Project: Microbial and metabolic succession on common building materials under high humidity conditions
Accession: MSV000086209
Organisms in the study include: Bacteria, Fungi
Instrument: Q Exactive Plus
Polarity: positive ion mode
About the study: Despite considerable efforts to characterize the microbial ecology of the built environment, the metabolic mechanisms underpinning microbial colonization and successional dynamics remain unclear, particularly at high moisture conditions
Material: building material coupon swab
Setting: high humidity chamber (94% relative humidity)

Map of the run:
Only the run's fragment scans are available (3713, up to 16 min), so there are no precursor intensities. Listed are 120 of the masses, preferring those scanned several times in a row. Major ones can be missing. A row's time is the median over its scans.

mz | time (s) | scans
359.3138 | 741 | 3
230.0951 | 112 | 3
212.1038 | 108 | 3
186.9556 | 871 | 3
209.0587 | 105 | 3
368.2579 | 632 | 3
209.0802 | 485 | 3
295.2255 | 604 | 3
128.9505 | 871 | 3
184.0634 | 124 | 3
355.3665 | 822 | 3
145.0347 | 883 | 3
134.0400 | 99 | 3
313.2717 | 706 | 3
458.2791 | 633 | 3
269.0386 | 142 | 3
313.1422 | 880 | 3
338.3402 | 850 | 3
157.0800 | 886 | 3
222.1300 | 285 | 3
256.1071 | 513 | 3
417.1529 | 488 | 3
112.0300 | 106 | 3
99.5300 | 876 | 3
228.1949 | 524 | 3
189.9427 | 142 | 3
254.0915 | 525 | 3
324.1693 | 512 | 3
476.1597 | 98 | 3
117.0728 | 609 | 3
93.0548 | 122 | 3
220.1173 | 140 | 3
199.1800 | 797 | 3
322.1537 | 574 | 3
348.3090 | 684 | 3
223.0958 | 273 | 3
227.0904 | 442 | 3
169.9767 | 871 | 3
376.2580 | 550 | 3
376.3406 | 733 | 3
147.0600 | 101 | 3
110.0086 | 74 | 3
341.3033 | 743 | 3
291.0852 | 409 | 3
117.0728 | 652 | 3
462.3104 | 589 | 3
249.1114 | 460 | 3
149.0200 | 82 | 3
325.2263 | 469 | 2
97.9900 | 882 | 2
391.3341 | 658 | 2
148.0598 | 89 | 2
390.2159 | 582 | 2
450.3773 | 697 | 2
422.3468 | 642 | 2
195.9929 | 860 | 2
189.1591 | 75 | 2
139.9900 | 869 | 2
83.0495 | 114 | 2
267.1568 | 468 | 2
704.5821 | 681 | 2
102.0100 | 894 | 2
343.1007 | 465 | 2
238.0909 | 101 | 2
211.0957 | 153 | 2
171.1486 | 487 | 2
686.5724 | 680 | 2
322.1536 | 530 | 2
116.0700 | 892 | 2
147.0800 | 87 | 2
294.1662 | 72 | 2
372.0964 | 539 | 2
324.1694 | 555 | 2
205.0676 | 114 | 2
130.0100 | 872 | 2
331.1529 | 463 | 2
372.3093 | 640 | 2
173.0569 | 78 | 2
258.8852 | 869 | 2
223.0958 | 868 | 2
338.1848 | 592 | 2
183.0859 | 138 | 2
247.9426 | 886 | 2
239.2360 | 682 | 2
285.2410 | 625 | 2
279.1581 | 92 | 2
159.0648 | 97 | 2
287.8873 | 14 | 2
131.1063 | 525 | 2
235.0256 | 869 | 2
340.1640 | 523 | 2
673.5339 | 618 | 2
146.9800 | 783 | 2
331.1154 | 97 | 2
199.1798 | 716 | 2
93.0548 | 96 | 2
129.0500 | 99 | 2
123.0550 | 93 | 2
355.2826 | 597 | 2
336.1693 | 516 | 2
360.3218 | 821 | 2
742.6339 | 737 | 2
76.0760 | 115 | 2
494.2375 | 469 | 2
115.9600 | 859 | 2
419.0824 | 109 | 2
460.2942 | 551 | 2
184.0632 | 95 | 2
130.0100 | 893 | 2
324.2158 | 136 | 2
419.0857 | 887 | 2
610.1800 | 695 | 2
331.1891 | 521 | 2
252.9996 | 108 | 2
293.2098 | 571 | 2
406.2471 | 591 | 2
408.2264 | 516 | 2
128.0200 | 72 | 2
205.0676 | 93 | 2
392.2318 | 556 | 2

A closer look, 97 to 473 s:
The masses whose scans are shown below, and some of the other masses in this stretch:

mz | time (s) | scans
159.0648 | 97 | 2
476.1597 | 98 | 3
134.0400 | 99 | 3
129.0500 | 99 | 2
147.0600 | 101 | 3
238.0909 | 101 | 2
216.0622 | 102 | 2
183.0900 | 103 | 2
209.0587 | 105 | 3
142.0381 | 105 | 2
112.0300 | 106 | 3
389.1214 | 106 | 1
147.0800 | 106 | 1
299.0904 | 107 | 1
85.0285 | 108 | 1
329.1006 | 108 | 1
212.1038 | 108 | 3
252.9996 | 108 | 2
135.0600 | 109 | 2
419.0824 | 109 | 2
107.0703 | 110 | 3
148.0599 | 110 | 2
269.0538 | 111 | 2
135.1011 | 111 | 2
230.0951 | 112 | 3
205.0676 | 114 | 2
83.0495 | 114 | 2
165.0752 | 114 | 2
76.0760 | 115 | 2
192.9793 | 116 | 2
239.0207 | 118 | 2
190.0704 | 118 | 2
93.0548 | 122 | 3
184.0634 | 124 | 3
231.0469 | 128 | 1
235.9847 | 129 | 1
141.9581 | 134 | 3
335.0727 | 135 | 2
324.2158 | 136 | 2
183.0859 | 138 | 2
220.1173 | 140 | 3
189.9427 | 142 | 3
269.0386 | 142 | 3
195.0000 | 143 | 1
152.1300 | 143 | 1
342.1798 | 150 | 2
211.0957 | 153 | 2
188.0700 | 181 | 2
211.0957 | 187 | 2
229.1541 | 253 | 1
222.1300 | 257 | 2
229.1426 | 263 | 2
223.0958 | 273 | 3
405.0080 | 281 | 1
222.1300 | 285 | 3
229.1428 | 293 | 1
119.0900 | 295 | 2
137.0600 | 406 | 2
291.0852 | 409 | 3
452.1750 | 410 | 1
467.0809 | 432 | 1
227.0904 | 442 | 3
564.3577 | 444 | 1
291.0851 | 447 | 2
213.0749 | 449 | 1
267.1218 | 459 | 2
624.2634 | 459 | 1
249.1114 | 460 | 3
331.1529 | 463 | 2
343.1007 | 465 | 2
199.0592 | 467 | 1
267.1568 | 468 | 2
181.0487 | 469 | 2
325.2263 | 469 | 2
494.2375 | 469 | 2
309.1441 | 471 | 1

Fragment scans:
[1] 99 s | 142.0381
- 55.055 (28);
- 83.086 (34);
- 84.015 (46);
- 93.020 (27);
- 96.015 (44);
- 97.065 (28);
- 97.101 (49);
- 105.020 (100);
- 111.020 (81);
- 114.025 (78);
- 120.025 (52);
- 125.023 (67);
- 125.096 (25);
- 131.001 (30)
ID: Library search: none. Formula: undetermined.

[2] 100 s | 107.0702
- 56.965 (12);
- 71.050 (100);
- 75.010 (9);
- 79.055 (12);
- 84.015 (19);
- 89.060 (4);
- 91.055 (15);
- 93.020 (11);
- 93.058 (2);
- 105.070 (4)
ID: Tentatively 1,2,4-Butanetriol, OCCC(O)CO (C4H10O3, [M+H]+).
Peaks:
  71.050 C4H7O+ (loss of 2 H2O)
Chance of each structure for C4H10O3 [M+H]+:
  55% 1,2,4-Butanetriol, OCCC(O)CO
  21% 1-Deoxy-threitol, CC(O)C(O)CO
  4% 2-methylpropane-1,1,2-triol, CC(C)(O)C(O)O
  20% none of these

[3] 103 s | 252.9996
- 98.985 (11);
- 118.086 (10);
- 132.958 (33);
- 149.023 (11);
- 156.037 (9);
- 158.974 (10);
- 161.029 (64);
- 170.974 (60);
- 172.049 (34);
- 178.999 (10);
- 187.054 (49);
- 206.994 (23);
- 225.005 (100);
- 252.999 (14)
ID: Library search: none. Formula: undetermined. Precursor loses CO to 225.005, CH2O2 to 206.994, C2H2O3 to 178.999.

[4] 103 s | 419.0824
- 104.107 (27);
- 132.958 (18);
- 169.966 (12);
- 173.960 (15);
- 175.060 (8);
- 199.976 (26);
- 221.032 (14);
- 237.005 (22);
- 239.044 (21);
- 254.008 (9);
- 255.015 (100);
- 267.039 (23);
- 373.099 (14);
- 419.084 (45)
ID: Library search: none. Tentative formulas, best first: C12H20N4NaO9S+ 0.18. By mass alone: 104.107 C5H14NO+. Commonly read as 104.107 (choline), though other structures fit.

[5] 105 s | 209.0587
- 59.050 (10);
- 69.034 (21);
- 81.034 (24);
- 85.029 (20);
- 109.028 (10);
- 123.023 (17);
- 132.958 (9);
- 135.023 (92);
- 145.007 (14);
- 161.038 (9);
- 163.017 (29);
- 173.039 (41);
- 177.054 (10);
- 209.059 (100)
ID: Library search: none. Tentative formulas, best first: C14H9O2+ 0.81; C6H13N2O4S+ 0.19. Precursor loses 2 H2O to 173.039, C2H6O to 163.017. By mass alone: 109.028 C6H5O2+, 85.029 C4H5O2+, 81.034 C5H5O+, 69.034 C4H5O+, 59.050 C3H7O+.

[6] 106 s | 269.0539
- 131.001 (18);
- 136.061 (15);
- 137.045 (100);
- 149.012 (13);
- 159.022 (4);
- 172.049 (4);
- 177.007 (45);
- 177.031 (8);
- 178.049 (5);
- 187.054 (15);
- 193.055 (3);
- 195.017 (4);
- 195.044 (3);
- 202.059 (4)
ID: Reads as metal adduct ion. A better scan would help confirm this.

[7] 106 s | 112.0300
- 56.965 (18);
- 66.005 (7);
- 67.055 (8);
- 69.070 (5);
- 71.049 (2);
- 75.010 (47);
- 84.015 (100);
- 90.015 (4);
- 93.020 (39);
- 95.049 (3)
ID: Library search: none. Formula: undetermined.

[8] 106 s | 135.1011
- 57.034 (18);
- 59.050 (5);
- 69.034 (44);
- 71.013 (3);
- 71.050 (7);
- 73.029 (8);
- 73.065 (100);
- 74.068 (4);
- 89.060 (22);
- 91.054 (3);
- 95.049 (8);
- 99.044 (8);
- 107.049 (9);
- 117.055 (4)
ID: [M+H]+ of C6H14O3, probably 2-(2-Ethoxyethoxy)ethanol, CCOCCOCCO.
Peaks:
  89.060 C4H9O2+ (loss of C2H6O)
  73.065 C4H9O+ (*CCOCC)
  73.029 C3H5O2+
  71.050 C4H7O+
  69.034 C4H5O+
  59.050 C3H7O+ (loss of C3H8O2)
  57.034 C3H5O+
Chance of each structure for C6H14O3 [M+H]+:
  77% 2-(2-Ethoxyethoxy)ethanol, CCOCCOCCO
  23% none of these

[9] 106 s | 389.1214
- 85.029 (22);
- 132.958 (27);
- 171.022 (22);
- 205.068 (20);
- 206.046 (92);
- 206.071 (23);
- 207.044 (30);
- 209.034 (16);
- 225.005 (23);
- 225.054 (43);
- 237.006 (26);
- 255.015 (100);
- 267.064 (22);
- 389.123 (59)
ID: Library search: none. Formula: undetermined. By mass alone: 85.029 C4H5O2+.

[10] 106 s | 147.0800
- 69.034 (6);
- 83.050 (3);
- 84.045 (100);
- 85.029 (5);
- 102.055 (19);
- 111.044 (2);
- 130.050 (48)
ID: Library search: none. Formula: undetermined. By mass alone: 69.034 C4H5O+.

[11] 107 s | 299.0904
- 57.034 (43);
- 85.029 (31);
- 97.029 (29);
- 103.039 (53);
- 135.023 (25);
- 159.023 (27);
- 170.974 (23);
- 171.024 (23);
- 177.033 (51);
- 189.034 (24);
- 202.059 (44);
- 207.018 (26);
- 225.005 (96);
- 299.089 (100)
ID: Ion formula probably C17H15O5+.
Peaks:
  299.089 C17H15O5+ (precursor)
  103.039 C4H7O3+
  97.029 C5H5O2+
  85.029 C4H5O2+
  57.034 C3H5O+

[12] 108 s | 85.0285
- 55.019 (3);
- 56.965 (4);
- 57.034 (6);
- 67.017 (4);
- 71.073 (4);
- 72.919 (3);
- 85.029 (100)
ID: Ion formula probably C4H5O2+. May be an in-source fragment.
Peaks:
  85.029 C4H5O2+ (precursor)
  67.017 C4H3O+ (loss of H2O)
  57.034 C3H5O+ (loss of CO)
  55.019 C3H3O+ (loss of CH2O)

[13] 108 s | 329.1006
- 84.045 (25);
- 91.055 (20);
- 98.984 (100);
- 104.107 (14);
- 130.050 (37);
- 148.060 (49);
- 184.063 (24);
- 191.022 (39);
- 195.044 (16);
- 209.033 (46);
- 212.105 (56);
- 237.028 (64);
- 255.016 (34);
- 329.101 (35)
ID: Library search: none. Formula: undetermined. By mass alone: 130.050 C5H8NO3+, 104.107 C5H14NO+, 91.055 C7H7+, 84.045 C4H6NO+. Commonly read as 91.055 (benzyl or tropylium), 84.045 (glutamate or glutamine fragment), though other structures fit.

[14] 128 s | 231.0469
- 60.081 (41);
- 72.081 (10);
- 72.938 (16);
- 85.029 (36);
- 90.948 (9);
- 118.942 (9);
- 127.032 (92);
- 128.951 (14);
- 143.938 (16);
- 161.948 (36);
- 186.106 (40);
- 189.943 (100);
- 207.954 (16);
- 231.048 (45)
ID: Ion formula probably C7H12NaO7+. Another ion of the same compound would help confirm this. Some main peaks are unassigned, so the spectrum may be mixed.

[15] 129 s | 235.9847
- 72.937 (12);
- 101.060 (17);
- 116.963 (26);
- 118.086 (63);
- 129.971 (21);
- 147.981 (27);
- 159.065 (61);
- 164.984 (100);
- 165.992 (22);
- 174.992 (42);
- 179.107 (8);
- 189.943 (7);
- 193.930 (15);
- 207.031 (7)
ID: Likely iron adduct ion: FeC5H10NO6+.

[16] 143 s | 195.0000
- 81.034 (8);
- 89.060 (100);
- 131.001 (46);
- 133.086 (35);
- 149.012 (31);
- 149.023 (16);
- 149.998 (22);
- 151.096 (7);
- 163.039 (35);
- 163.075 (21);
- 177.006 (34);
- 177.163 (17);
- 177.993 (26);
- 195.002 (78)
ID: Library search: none. Formula: undetermined.

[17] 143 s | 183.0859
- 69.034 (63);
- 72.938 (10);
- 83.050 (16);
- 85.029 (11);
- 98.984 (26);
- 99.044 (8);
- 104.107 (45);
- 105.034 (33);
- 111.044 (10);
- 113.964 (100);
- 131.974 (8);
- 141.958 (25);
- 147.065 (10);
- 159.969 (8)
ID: The ion is C6H15O6+. Some main peaks are unassigned, so the spectrum may be mixed.

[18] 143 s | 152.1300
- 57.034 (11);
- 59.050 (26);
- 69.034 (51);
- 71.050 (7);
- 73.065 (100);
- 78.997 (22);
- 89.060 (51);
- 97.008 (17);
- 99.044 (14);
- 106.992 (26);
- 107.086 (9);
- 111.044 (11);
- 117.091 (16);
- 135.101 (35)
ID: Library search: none. Formula: undetermined. By mass alone: 107.086 C8H11+.

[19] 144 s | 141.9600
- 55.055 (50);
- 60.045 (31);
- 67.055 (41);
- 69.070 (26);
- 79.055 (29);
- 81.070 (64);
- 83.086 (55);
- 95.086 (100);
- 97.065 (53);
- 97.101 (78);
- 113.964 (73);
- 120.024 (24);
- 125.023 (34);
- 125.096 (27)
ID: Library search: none. Formula: undetermined.

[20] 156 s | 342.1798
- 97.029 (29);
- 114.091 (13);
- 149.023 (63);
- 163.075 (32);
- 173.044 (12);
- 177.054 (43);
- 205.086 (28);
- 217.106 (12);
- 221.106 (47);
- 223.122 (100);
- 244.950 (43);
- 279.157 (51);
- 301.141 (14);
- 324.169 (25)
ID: Ion formula probably C19H24N3O3+.
Peaks:
  324.169 C19H22N3O2+ (loss of H2O)
  301.141 C16H19N3O3+•
  279.157 C14H21N3O3+•
  223.122 C15H15N2+
  221.106 C15H13N2+
  205.086 C12H13O3+
  177.054 C10H9O3+
  163.075 C10H11O2+
  149.023 C8H5O3+
  114.091 C6H12NO+
  97.029 C5H5O2+

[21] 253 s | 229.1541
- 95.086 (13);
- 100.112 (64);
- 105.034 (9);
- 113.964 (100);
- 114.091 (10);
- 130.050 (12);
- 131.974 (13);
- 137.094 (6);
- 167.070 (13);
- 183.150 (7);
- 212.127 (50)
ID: Likely formula C11H20N2O3 ([M+H]+, ion C11H21N2O3+).
Peaks:
  212.127 C11H18NO3+ (loss of NH3)
  130.050 C5H8NO3+ (loss of C6H13N)
  114.091 C6H12NO+
  105.034 C7H5O+
  100.112 C6H14N+
  95.086 C7H11+
Chance of each structure for C11H20N2O3 [M+H]+:
  39% 2-amino-5-(cyclohexylamino)-5-oxopentanoic acid, NC(CCC(=O)NC1CCCCC1)C(=O)O
  4% C=CCCCCNC(=O)CCC(N)C(=O)O (in silico)
  57% none of these

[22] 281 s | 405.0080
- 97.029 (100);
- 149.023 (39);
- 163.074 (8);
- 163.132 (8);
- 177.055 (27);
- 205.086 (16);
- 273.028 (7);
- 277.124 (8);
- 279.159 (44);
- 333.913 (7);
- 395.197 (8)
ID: Tentatively Uridine 5'-diphosphate, O=c1ccn(C2OC(COP(=O)(O)OP(=O)(O)O)C(O)C2O)c(=O)[nH]1 (C9H14N2O12P2, [M+H]+).
Peaks:
  273.028 C7H15O7P2+
  149.023 C8H5O3+
  97.029 C5H5O2+
Chance of each structure for C9H14N2O12P2 [M+H]+:
  65% Uridine 5'-diphosphate, O=c1ccn(C2OC(COP(=O)(O)OP(=O)(O)O)C(O)C2O)c(=O)[nH]1
  13% O=c1ccn(C2OC(COP(=O)(O)O)C(OP(=O)(O)O)C2O)c(=O)[nH]1
  4% O=c1cc(P(=O)(O)O)n(C2OC(COP(=O)(O)O)C(O)C2O)c(=O)[nH]1
  3% O=c1ccn(C2OC(COP(=O)(O)O)C(O)C2OP(=O)(O)O)c(=O)[nH]1
  15% none of these

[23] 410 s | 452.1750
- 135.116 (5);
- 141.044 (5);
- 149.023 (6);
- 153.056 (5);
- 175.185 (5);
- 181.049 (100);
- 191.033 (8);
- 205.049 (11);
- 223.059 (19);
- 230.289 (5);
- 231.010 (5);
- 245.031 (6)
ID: Likely formula C18H26O12 ([M+NH4]+, ion C18H30NO12+).
Peaks:
  223.059 C11H11O5+
  205.049 C11H9O4+
  191.033 C10H7O4+
  181.049 C9H9O4+
  149.023 C8H5O3+
Chance of each structure for C18H26O12 [M+NH4]+:
  48% COC(=O)CC1C(C(=O)OC)=COC(OC2OC(CO)C(O)C(O)C2O)C1=CCO
  52% none of these

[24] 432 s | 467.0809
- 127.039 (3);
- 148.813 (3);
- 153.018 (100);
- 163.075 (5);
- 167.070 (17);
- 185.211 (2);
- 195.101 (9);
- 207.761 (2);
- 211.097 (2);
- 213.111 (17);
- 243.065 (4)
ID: The ion is C20H19O13+.
Peaks:
  243.065 C14H11O4+
  167.070 C9H11O3+
  163.075 C10H11O2+
  153.018 C7H5O4+

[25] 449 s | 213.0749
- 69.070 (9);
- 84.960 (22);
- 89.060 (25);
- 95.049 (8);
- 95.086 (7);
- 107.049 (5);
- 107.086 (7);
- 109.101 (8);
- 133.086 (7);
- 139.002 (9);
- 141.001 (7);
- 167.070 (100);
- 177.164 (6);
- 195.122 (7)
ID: The ion is C10H13O5+.
Peaks:
  167.070 C9H11O3+ (loss of CH2O2)
  107.086 C8H11+
  107.049 C7H7O+
  95.086 C7H11+
  95.049 C6H7O+
  89.060 C4H9O2+
  69.070 C5H9+

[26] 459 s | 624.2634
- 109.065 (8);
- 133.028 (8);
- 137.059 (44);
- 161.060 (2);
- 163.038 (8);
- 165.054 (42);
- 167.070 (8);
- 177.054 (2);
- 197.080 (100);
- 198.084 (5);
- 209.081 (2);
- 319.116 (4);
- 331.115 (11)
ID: Likely formula C30H38O13 ([M+NH4]+, ion C30H42NO13+). Class: Dibenzylbutane lignans.
Peaks:
  331.115 C18H19O6+
  197.080 C10H13O4+
  167.070 C9H11O3+
  165.054 C9H9O3+
  163.038 C9H7O3+
  137.059 C8H9O2+
  133.028 C8H5O2+
  109.065 C7H9O+

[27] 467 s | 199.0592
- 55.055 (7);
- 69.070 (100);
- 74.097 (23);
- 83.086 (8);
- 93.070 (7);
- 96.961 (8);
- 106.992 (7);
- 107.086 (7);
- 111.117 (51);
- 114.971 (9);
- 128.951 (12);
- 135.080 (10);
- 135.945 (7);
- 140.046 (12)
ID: Likely formula C9H10O5 ([M+H]+, ion C9H11O5+).
Peaks:
  140.046 C7H8O3+•
  93.070 C7H9+
  83.086 C6H11+
  69.070 C5H9+
  55.055 C4H7+
Chance of each structure for C9H10O5 [M+H]+:
  13% Syringic acid, COc1cc(C(=O)O)cc(OC)c1O
  7% 3-Hydroxy-4,5-dimethoxybenzoic acid, COc1cc(C(=O)O)cc(O)c1OC
  80% none of these

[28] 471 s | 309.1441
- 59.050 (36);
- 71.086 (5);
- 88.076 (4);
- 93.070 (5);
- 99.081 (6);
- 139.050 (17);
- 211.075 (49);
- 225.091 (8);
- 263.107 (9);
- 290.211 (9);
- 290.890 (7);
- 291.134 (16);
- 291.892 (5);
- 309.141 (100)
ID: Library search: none. Tentative formulas, best first: C15H21N2O5+ 0.89. Top candidate: [M+H]+ of C15H20N2O5. If C15H21N2O5+: assigned ions: 291.134 C15H19N2O4+, 211.075 C14H11O2+, 139.050 C6H7N2O2+, 99.081 C6H11O+, 93.070 C7H9+, 88.076 C4H10NO+, 71.086 C5H11+, 59.050 C3H7O+. Precursor loses H2O to 291.134.

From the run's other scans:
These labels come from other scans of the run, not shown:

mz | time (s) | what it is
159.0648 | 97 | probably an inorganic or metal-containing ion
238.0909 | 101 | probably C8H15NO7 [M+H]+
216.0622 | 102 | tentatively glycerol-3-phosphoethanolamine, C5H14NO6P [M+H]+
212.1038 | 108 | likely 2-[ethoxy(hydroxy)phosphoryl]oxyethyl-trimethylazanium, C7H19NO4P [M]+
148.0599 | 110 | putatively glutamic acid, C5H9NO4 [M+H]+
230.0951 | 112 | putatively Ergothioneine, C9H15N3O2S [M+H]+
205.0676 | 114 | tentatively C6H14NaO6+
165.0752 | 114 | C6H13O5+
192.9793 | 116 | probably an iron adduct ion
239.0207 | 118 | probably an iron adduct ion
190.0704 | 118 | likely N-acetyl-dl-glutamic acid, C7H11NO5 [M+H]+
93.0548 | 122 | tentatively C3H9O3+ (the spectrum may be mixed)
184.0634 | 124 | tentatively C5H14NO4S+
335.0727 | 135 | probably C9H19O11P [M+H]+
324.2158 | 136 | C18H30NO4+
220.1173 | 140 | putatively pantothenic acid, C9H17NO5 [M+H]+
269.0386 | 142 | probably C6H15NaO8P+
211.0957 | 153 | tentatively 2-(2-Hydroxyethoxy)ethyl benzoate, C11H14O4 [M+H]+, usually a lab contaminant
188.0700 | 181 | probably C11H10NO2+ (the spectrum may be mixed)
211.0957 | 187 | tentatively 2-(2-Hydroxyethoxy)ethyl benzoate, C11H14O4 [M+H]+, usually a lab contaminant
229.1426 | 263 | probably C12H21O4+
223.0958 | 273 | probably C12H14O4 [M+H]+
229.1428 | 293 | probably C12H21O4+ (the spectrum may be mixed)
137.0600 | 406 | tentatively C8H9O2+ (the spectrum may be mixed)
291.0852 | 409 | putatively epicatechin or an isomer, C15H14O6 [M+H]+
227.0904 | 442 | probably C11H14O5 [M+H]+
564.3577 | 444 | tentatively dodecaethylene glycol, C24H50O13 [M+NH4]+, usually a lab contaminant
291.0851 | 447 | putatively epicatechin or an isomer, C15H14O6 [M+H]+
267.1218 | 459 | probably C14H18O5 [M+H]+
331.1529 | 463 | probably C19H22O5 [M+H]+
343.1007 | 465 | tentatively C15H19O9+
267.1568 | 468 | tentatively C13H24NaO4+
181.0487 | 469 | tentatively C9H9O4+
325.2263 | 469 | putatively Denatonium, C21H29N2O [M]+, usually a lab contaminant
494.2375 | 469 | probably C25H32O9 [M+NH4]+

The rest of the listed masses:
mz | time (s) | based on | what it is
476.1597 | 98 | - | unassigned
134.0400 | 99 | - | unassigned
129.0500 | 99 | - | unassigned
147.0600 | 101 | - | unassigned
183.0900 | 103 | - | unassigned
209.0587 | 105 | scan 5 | unassigned
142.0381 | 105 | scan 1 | unassigned
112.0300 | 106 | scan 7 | unassigned
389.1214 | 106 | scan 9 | unassigned
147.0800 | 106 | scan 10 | unassigned
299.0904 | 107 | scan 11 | tentatively C17H15O5+
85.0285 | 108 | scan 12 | tentatively C4H5O2+
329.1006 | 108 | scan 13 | unassigned
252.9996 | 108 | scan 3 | unassigned
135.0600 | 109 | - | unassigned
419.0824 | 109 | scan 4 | unassigned
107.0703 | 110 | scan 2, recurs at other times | tentatively 1,2,4-Butanetriol, C4H10O3 [M+H]+ (perhaps background, or a peak's tail)
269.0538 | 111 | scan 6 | probably a metal adduct ion
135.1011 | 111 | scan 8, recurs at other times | likely 2-(2-Ethoxyethoxy)ethanol, C6H14O3 [M+H]+, usually a lab contaminant (perhaps background, or a peak's tail)
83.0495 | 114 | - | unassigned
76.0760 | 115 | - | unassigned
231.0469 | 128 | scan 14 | tentatively C7H12NaO7+ (the spectrum may be mixed)
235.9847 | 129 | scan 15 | probably an iron adduct ion
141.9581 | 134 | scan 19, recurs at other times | unassigned (perhaps background, or a peak's tail)
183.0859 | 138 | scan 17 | probably C6H15O6+ (the spectrum may be mixed)
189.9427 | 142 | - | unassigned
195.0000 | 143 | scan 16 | unassigned
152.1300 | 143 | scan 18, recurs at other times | unassigned (perhaps background, or a peak's tail)
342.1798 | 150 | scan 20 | tentatively C19H24N3O3+
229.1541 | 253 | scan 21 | probably C11H20N2O3 [M+H]+
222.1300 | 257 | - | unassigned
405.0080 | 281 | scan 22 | tentatively Uridine 5'-diphosphate, C9H14N2O12P2 [M+H]+
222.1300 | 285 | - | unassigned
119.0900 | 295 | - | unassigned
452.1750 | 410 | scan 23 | probably C18H26O12 [M+NH4]+
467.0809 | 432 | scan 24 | C20H19O13+
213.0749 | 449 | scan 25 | C10H13O5+
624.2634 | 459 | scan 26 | probably C30H38O13 [M+NH4]+
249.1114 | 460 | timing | probably [M+H-H2O]+ of the molecule that gives 267.1218 (C14H18O5)
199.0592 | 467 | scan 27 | probably C9H10O5 [M+H]+
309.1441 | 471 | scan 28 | unassigned

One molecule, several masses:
- At 459 s, 2 masses probably come from one molecule, C14H18O5: 267.1218 [M+H]+ and 249.1114 [M+H-H2O]+.